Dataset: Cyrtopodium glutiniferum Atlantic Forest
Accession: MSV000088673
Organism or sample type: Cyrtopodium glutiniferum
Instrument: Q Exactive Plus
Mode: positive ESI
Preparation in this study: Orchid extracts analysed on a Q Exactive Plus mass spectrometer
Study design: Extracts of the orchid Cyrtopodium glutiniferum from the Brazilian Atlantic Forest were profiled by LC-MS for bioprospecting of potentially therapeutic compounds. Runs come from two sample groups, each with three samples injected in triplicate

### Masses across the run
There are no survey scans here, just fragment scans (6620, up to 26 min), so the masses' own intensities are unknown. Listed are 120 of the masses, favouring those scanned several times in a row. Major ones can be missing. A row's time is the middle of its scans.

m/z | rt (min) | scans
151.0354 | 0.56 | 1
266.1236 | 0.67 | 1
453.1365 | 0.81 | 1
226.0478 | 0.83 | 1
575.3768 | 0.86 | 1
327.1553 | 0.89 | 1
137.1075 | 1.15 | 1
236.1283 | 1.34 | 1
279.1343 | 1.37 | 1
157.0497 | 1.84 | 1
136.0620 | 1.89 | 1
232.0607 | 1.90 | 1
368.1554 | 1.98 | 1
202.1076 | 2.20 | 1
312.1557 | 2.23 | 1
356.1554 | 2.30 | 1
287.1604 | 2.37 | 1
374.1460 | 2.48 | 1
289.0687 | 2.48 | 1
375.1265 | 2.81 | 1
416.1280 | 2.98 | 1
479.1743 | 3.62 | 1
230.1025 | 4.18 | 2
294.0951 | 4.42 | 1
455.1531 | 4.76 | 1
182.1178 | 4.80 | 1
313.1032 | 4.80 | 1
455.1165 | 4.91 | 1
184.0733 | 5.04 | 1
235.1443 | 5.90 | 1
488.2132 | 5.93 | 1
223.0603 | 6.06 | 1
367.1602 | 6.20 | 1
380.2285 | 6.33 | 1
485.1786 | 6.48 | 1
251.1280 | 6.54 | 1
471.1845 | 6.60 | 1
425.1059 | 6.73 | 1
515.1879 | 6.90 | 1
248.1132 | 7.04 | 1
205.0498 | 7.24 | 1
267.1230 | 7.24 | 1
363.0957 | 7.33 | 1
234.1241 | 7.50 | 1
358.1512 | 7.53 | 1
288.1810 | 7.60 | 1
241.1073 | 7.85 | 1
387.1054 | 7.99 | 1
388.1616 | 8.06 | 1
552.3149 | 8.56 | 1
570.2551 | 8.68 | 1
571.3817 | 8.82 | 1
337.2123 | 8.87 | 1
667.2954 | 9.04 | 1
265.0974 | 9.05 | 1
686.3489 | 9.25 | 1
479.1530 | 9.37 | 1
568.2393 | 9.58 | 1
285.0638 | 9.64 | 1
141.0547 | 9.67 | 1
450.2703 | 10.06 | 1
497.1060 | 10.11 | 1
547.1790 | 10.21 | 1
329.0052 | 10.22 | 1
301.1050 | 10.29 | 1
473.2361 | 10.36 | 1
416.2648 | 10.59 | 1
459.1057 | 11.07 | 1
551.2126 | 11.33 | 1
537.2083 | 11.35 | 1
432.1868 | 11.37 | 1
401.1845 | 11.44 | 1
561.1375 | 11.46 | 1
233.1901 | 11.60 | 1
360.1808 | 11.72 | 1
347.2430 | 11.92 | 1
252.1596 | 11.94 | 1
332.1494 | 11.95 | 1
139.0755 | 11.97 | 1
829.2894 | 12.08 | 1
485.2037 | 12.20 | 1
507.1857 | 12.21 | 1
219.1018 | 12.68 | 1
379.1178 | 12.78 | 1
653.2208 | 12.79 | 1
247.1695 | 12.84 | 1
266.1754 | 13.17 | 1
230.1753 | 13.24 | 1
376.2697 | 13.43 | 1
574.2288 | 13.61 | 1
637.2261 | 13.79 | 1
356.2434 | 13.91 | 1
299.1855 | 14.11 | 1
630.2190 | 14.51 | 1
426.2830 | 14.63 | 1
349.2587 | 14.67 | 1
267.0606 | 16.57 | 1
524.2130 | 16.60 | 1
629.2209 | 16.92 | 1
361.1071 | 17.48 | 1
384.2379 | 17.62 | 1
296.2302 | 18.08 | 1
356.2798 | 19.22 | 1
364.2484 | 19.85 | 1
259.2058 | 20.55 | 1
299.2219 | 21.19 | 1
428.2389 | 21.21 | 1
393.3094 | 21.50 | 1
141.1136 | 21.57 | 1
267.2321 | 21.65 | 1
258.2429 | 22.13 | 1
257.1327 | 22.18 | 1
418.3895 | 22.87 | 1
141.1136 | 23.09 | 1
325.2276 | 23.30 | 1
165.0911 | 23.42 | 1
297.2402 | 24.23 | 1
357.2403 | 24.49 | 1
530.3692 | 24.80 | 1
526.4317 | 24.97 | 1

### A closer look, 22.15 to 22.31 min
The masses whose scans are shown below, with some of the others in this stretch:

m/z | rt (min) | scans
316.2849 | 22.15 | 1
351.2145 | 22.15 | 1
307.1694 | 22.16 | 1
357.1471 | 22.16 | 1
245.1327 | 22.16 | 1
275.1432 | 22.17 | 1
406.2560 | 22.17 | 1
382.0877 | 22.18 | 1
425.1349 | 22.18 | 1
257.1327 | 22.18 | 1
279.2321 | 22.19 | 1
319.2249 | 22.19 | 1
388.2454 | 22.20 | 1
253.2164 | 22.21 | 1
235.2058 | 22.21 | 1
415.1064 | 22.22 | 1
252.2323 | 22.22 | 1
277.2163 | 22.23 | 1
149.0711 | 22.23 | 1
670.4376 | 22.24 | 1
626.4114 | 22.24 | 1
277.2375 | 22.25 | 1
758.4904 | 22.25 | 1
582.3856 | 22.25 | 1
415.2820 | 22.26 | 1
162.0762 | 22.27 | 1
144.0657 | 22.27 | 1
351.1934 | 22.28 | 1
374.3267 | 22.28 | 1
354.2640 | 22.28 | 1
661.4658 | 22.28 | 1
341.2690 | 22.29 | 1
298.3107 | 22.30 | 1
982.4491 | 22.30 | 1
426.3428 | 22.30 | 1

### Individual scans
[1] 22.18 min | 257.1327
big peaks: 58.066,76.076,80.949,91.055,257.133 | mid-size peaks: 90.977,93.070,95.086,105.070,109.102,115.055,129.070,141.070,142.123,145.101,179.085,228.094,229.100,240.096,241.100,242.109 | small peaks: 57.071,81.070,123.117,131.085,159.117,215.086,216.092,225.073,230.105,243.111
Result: Ion formula C20H17+; adduct and structure open.

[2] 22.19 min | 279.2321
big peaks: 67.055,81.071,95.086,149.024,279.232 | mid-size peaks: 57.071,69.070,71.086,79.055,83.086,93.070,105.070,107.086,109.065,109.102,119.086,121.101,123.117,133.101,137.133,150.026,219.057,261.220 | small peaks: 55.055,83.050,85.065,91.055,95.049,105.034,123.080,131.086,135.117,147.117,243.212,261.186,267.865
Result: Ion formula C18H31O2+; adduct and structure open. Estimated probability 1.00. Class: Fatty Acyls.
Peak formulas, by exact mass:
m/z 55.055 C4H7+
m/z 57.071 C4H9+
m/z 67.055 C5H7+
m/z 69.070 C5H9+
m/z 71.086 C5H11+
m/z 79.055 C6H7+
m/z 81.071 C6H9+
m/z 83.050 C5H7O+
m/z 83.086 C6H11+
m/z 85.065 C5H9O+
m/z 91.055 C7H7+
m/z 93.070 C7H9+
m/z 95.049 C6H7O+
m/z 95.086 C7H11+
m/z 105.034 C7H5O+
m/z 105.070 C8H9+
m/z 107.086 C8H11+
m/z 109.065 C7H9O+
m/z 109.102 C8H13+
m/z 119.086 C9H11+
m/z 121.101 C9H13+
m/z 123.080 C8H11O+
m/z 123.117 C9H15+
m/z 131.086 C10H11+
m/z 133.101 C10H13+
m/z 135.117 C10H15+
m/z 137.133 C10H17+
m/z 147.117 C11H15+
m/z 243.212 C18H27+ loss of 2 H2O
m/z 279.232 precursor

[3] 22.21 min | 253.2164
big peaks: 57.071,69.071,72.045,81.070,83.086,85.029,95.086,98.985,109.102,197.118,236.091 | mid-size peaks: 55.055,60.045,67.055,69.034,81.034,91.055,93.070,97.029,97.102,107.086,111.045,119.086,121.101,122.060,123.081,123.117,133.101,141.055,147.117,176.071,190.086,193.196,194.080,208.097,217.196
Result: Tentative composition C16H29O2+. Estimated probability 0.90.
Peak formulas, by exact mass:
m/z 55.055 C4H7+
m/z 57.071 C4H9+
m/z 67.055 C5H7+
m/z 69.034 C4H5O+
m/z 69.071 C5H9+
m/z 81.034 C5H5O+
m/z 81.070 C6H9+
m/z 83.086 C6H11+
m/z 85.029 C4H5O2+
m/z 91.055 C7H7+
m/z 93.070 C7H9+
m/z 95.086 C7H11+
m/z 97.029 C5H5O2+
m/z 97.102 C7H13+
m/z 107.086 C8H11+
m/z 109.102 C8H13+
m/z 111.045 C6H7O2+
m/z 119.086 C9H11+
m/z 121.101 C9H13+
m/z 123.081 C8H11O+
m/z 123.117 C9H15+
m/z 133.101 C10H13+
m/z 193.196 C14H25+ loss of C2H4O2
m/z 217.196 C16H25+ loss of 2 H2O

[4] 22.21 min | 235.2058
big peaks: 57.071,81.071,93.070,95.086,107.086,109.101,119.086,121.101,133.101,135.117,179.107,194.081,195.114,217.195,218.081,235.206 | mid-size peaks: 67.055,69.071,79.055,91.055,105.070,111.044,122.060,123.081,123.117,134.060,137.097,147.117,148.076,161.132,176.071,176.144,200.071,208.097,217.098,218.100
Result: C16H27O+; most likely C16H26O as [M+H]+. No structure assigned. Estimated probability 0.83.
Peak formulas, by exact mass:
m/z 57.071 C4H9+
m/z 67.055 C5H7+
m/z 69.071 C5H9+
m/z 79.055 C6H7+
m/z 81.071 C6H9+
m/z 91.055 C7H7+
m/z 93.070 C7H9+
m/z 95.086 C7H11+
m/z 105.070 C8H9+
m/z 107.086 C8H11+
m/z 109.101 C8H13+
m/z 119.086 C9H11+
m/z 121.101 C9H13+
m/z 123.081 C8H11O+
m/z 123.117 C9H15+
m/z 133.101 C10H13+
m/z 135.117 C10H15+
m/z 137.097 C9H13O+ loss of C7H14
m/z 147.117 C11H15+ loss of C5H12O
m/z 161.132 C12H17+ loss of C4H10O
m/z 235.206 precursor

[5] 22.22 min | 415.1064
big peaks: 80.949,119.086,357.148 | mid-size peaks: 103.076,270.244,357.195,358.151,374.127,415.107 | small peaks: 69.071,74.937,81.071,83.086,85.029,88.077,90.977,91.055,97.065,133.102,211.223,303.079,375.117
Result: Small ions: 119.086 C9H11+, 103.076 C5H11O2+, 88.077 C4H10NO+, 85.029 C4H5O2+, 81.071 C6H9+.

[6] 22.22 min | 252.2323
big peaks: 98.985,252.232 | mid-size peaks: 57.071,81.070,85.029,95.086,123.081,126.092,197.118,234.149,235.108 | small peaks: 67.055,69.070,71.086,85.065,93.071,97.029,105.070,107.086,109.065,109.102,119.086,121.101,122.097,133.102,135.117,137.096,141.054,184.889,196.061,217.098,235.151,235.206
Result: Elutes with scan 4, and the two masses fit one molecule, C16H26O, as [M+H]+ there and [M+NH4]+ here. So this ion is probably C16H30NO+.

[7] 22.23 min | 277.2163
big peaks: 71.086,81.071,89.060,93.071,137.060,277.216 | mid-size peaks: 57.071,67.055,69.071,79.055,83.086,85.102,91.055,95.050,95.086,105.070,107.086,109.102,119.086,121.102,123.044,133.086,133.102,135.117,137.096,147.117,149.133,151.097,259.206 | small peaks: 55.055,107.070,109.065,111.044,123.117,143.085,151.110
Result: Ion formula C18H29O2+; adduct and structure open. Estimated probability 1.00.
Peak formulas, by exact mass:
m/z 55.055 C4H7+
m/z 57.071 C4H9+
m/z 67.055 C5H7+
m/z 69.071 C5H9+
m/z 71.086 C5H11+
m/z 79.055 C6H7+
m/z 81.071 C6H9+
m/z 83.086 C6H11+
m/z 85.102 C6H13+
m/z 91.055 C7H7+
m/z 93.071 C7H9+
m/z 95.050 C6H7O+
m/z 95.086 C7H11+
m/z 105.070 C8H9+
m/z 107.086 C8H11+
m/z 109.065 C7H9O+
m/z 109.102 C8H13+
m/z 111.044 C6H7O2+
m/z 119.086 C9H11+
m/z 121.102 C9H13+
m/z 123.044 C7H7O2+
m/z 123.117 C9H15+
m/z 133.102 C10H13+
m/z 135.117 C10H15+
m/z 137.060 C8H9O2+
m/z 137.096 C9H13O+
m/z 143.085 C11H11+
m/z 147.117 C11H15+
m/z 149.133 C11H17+
m/z 277.216 precursor

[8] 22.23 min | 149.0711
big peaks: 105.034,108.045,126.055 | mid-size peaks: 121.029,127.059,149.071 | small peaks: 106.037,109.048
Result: Tentative composition C8H9N2O+.

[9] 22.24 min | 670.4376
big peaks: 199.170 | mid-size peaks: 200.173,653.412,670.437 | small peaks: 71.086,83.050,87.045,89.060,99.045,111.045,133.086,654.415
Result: C32H64NO13+; most likely C32H60O13 as [M+NH4]+. No structure assigned. Estimated probability 0.97. Class: Furofurans.
Possible structures for C32H60O13 [M+NH4]+ (probability):
CCCCCCCCCC(=O)OCCOCCOCCOCCOCCOCCOCCOCCOC(=O)CCCCC(=O)O 0.08
CCCCCCCCCC(=O)OCCOCCOCCOCCOCCOCCOCCOCCOC1COC2C(O)COC12 (in silico) 0.05
something else 0.87
Peak formulas, by exact mass:
m/z 87.045 C4H7O2+
m/z 89.060 C4H9O2+
m/z 199.170 C12H23O2+
m/z 653.412 C32H61O13+ loss of NH3
m/z 670.437 precursor

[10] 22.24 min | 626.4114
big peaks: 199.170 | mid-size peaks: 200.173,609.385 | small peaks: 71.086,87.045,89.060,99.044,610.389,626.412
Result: C30H60NO12+; most likely C30H56O12 as [M+NH4]+. No structure assigned. Estimated probability 0.97.
Peak formulas, by exact mass:
m/z 87.045 C4H7O2+
m/z 89.060 C4H9O2+
m/z 199.170 C12H23O2+
m/z 609.385 C30H57O12+ loss of NH3
m/z 626.412 precursor

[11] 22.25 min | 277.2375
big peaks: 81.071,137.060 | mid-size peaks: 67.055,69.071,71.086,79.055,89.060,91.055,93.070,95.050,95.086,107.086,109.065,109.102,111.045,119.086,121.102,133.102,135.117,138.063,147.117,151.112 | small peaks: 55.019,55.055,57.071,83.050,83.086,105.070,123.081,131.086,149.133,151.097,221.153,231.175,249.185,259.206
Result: C15H33O4+; most likely C15H32O4 as [M+H]+. No structure assigned. Estimated probability 0.94.
Peak formulas, by exact mass:
m/z 55.019 C3H3O+
m/z 55.055 C4H7+
m/z 57.071 C4H9+
m/z 67.055 C5H7+
m/z 69.071 C5H9+
m/z 71.086 C5H11+
m/z 79.055 C6H7+
m/z 81.071 C6H9+
m/z 83.050 C5H7O+
m/z 83.086 C6H11+
m/z 91.055 C7H7+
m/z 93.070 C7H9+
m/z 95.050 C6H7O+
m/z 95.086 C7H11+
m/z 105.070 C8H9+
m/z 107.086 C8H11+
m/z 109.065 C7H9O+
m/z 109.102 C8H13+
m/z 119.086 C9H11+
m/z 121.102 C9H13+
m/z 123.081 C8H11O+
m/z 133.102 C10H13+
m/z 135.117 C10H15+
m/z 147.117 C11H15+
m/z 149.133 C11H17+
m/z 151.097 C6H15O4+
m/z 151.112 C10H15O+

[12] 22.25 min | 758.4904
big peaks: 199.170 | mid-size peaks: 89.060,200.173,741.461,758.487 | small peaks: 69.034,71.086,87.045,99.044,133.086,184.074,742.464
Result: C36H72NO15+; most likely C36H68O15 as [M+NH4]+. No structure assigned. Estimated probability 0.96.
Possible structures for C36H68O15 [M+NH4]+ (probability):
CCCCCCCCCC(=O)OCCOCCOCCOCCOCCOCCOCCOCCOCCOCCOC(=O)CCCCC(=O)O 0.43
something else 0.57
Peak formulas, by exact mass:
m/z 87.045 C4H7O2+
m/z 89.060 C4H9O2+
m/z 133.086 C6H13O3+
m/z 199.170 C12H23O2+
m/z 758.487 precursor

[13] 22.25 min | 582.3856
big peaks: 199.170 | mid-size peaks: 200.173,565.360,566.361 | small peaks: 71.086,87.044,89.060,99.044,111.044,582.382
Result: Tentative composition C28H56NO11+. Estimated probability 0.64.
Peak formulas, by exact mass:
m/z 71.086 C5H11+
m/z 89.060 C4H9O2+
m/z 199.170 C12H23O2+
m/z 565.360 C28H53O11+ loss of NH3
m/z 582.382 precursor

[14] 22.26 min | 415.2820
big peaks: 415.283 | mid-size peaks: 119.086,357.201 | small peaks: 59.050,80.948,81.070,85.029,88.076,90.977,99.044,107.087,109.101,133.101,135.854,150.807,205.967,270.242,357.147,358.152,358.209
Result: Small ions: 133.101 C10H13+, 119.086 C9H11+, 99.044 C5H7O2+, 88.076 C4H10NO+, 85.029 C4H5O2+, 81.070 C6H9+.

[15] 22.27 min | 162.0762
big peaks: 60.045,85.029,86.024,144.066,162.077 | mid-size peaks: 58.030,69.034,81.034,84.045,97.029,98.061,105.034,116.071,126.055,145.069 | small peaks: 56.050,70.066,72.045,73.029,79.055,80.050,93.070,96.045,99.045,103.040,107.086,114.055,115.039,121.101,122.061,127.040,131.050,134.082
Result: Ion formula C6H12NO4+; adduct and structure open. Estimated probability 1.00.
Possible structures (probability):
2-amino-3,4,5,6-tetrahydroxyhexanal, NC(C=O)C(O)C(O)C(O)CO as [M+H-H2O]+ 0.11
Glucosamine, NC1C(O)OC(CO)C(O)C1O as [M+H-H2O]+ 0.05
3-amino-2,3-dideoxy-scyllo-inosose, NC1CC(=O)C(O)C(O)C1O as [M+H]+ 0.03
something else 0.81
Peak formulas, by exact mass:
m/z 56.050 C3H6N+
m/z 58.030 C2H4NO+
m/z 60.045 C2H6NO+
m/z 69.034 C4H5O+ loss of C2H7NO3
m/z 70.066 C4H8N+ loss of C2H4O4
m/z 72.045 C3H6NO+ loss of C3H6O3
m/z 80.050 C5H6N+
m/z 81.034 C5H5O+
m/z 84.045 C4H6NO+ loss of C2H6O3
m/z 85.029 C4H5O2+ loss of C2H7NO2
m/z 86.024 C3H4NO2+ loss of C3H8O2
m/z 96.045 C5H6NO+
m/z 97.029 C5H5O2+
m/z 98.061 C5H8NO+ loss of CH2O2 + H2O
m/z 99.045 C5H7O2+ loss of CH5NO2
m/z 103.040 C4H7O3+ loss of C2H5NO
m/z 114.055 C5H8NO2+ loss of CH4O2
m/z 115.039 C5H7O3+ loss of CH5NO
m/z 116.071 C5H10NO2+ loss of CH2O2
m/z 126.055 C6H8NO2+ loss of 2 H2O
m/z 127.040 C6H7O3+ loss of H2O + NH3
m/z 144.066 C6H10NO3+ loss of H2O
m/z 162.077 precursor

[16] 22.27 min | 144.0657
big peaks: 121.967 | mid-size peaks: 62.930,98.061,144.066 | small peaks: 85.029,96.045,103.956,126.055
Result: Ion formula C6H10NO3+; adduct and structure open. A better scan would help confirm this. Much of the strong signal is not assigned to this ion.

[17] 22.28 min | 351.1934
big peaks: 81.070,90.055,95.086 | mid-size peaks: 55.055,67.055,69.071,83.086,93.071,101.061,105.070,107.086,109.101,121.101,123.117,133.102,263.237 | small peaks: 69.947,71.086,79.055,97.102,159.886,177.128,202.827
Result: Tentative composition C21H28NaO3+. A better scan would help confirm this. Estimated probability 0.75.
Peak formulas, by exact mass:
m/z 55.055 C4H7+
m/z 67.055 C5H7+
m/z 69.071 C5H9+
m/z 71.086 C5H11+
m/z 79.055 C6H7+
m/z 81.070 C6H9+
m/z 83.086 C6H11+
m/z 93.071 C7H9+
m/z 95.086 C7H11+
m/z 97.102 C7H13+
m/z 101.061 C5H9O2+
m/z 105.070 C8H9+
m/z 107.086 C8H11+
m/z 109.101 C8H13+
m/z 121.101 C9H13+
m/z 123.117 C9H15+
m/z 133.102 C10H13+
m/z 177.128 C12H17O+

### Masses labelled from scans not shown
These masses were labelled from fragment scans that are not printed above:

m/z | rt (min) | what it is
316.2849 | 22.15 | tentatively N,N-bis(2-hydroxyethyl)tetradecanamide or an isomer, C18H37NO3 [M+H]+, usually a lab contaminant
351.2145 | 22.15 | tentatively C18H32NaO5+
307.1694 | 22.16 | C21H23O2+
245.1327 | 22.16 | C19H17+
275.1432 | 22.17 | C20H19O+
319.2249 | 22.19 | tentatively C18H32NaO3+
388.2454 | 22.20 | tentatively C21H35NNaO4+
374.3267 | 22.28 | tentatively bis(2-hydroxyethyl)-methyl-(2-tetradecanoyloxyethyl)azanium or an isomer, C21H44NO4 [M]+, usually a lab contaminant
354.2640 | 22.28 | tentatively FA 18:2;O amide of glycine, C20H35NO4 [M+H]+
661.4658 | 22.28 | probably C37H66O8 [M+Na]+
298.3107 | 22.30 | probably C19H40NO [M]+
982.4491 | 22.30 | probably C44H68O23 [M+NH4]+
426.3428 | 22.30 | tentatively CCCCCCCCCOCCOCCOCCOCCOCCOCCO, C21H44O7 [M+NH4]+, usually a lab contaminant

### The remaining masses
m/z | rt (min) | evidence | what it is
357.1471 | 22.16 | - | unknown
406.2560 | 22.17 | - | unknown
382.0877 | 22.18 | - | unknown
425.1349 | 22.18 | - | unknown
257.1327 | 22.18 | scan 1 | probably C20H17+
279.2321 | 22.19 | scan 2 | C18H31O2+
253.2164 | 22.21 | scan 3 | tentatively C16H29O2+
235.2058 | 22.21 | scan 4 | probably C16H26O [M+H]+
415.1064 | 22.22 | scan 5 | unknown
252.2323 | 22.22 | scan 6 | probably C16H30NO+ (the spectrum may be mixed)
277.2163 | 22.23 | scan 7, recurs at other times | C18H29O2+ (perhaps background, or a peak's tail)
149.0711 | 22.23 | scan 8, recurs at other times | tentatively C8H9N2O+ (perhaps background, or a peak's tail)
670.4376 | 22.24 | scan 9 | probably C32H60O13 [M+NH4]+
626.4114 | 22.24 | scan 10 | probably C30H56O12 [M+NH4]+
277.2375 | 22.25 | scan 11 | probably C15H32O4 [M+H]+
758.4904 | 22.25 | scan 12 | probably C36H68O15 [M+NH4]+
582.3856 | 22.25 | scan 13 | tentatively C28H56NO11+
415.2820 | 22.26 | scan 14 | unknown
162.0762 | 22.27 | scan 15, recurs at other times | C6H12NO4+ (perhaps background, or a peak's tail)
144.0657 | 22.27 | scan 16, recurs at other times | probably C6H10NO3+ (the spectrum may be mixed) (perhaps background, or a peak's tail)
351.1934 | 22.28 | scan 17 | tentatively C21H28NaO3+
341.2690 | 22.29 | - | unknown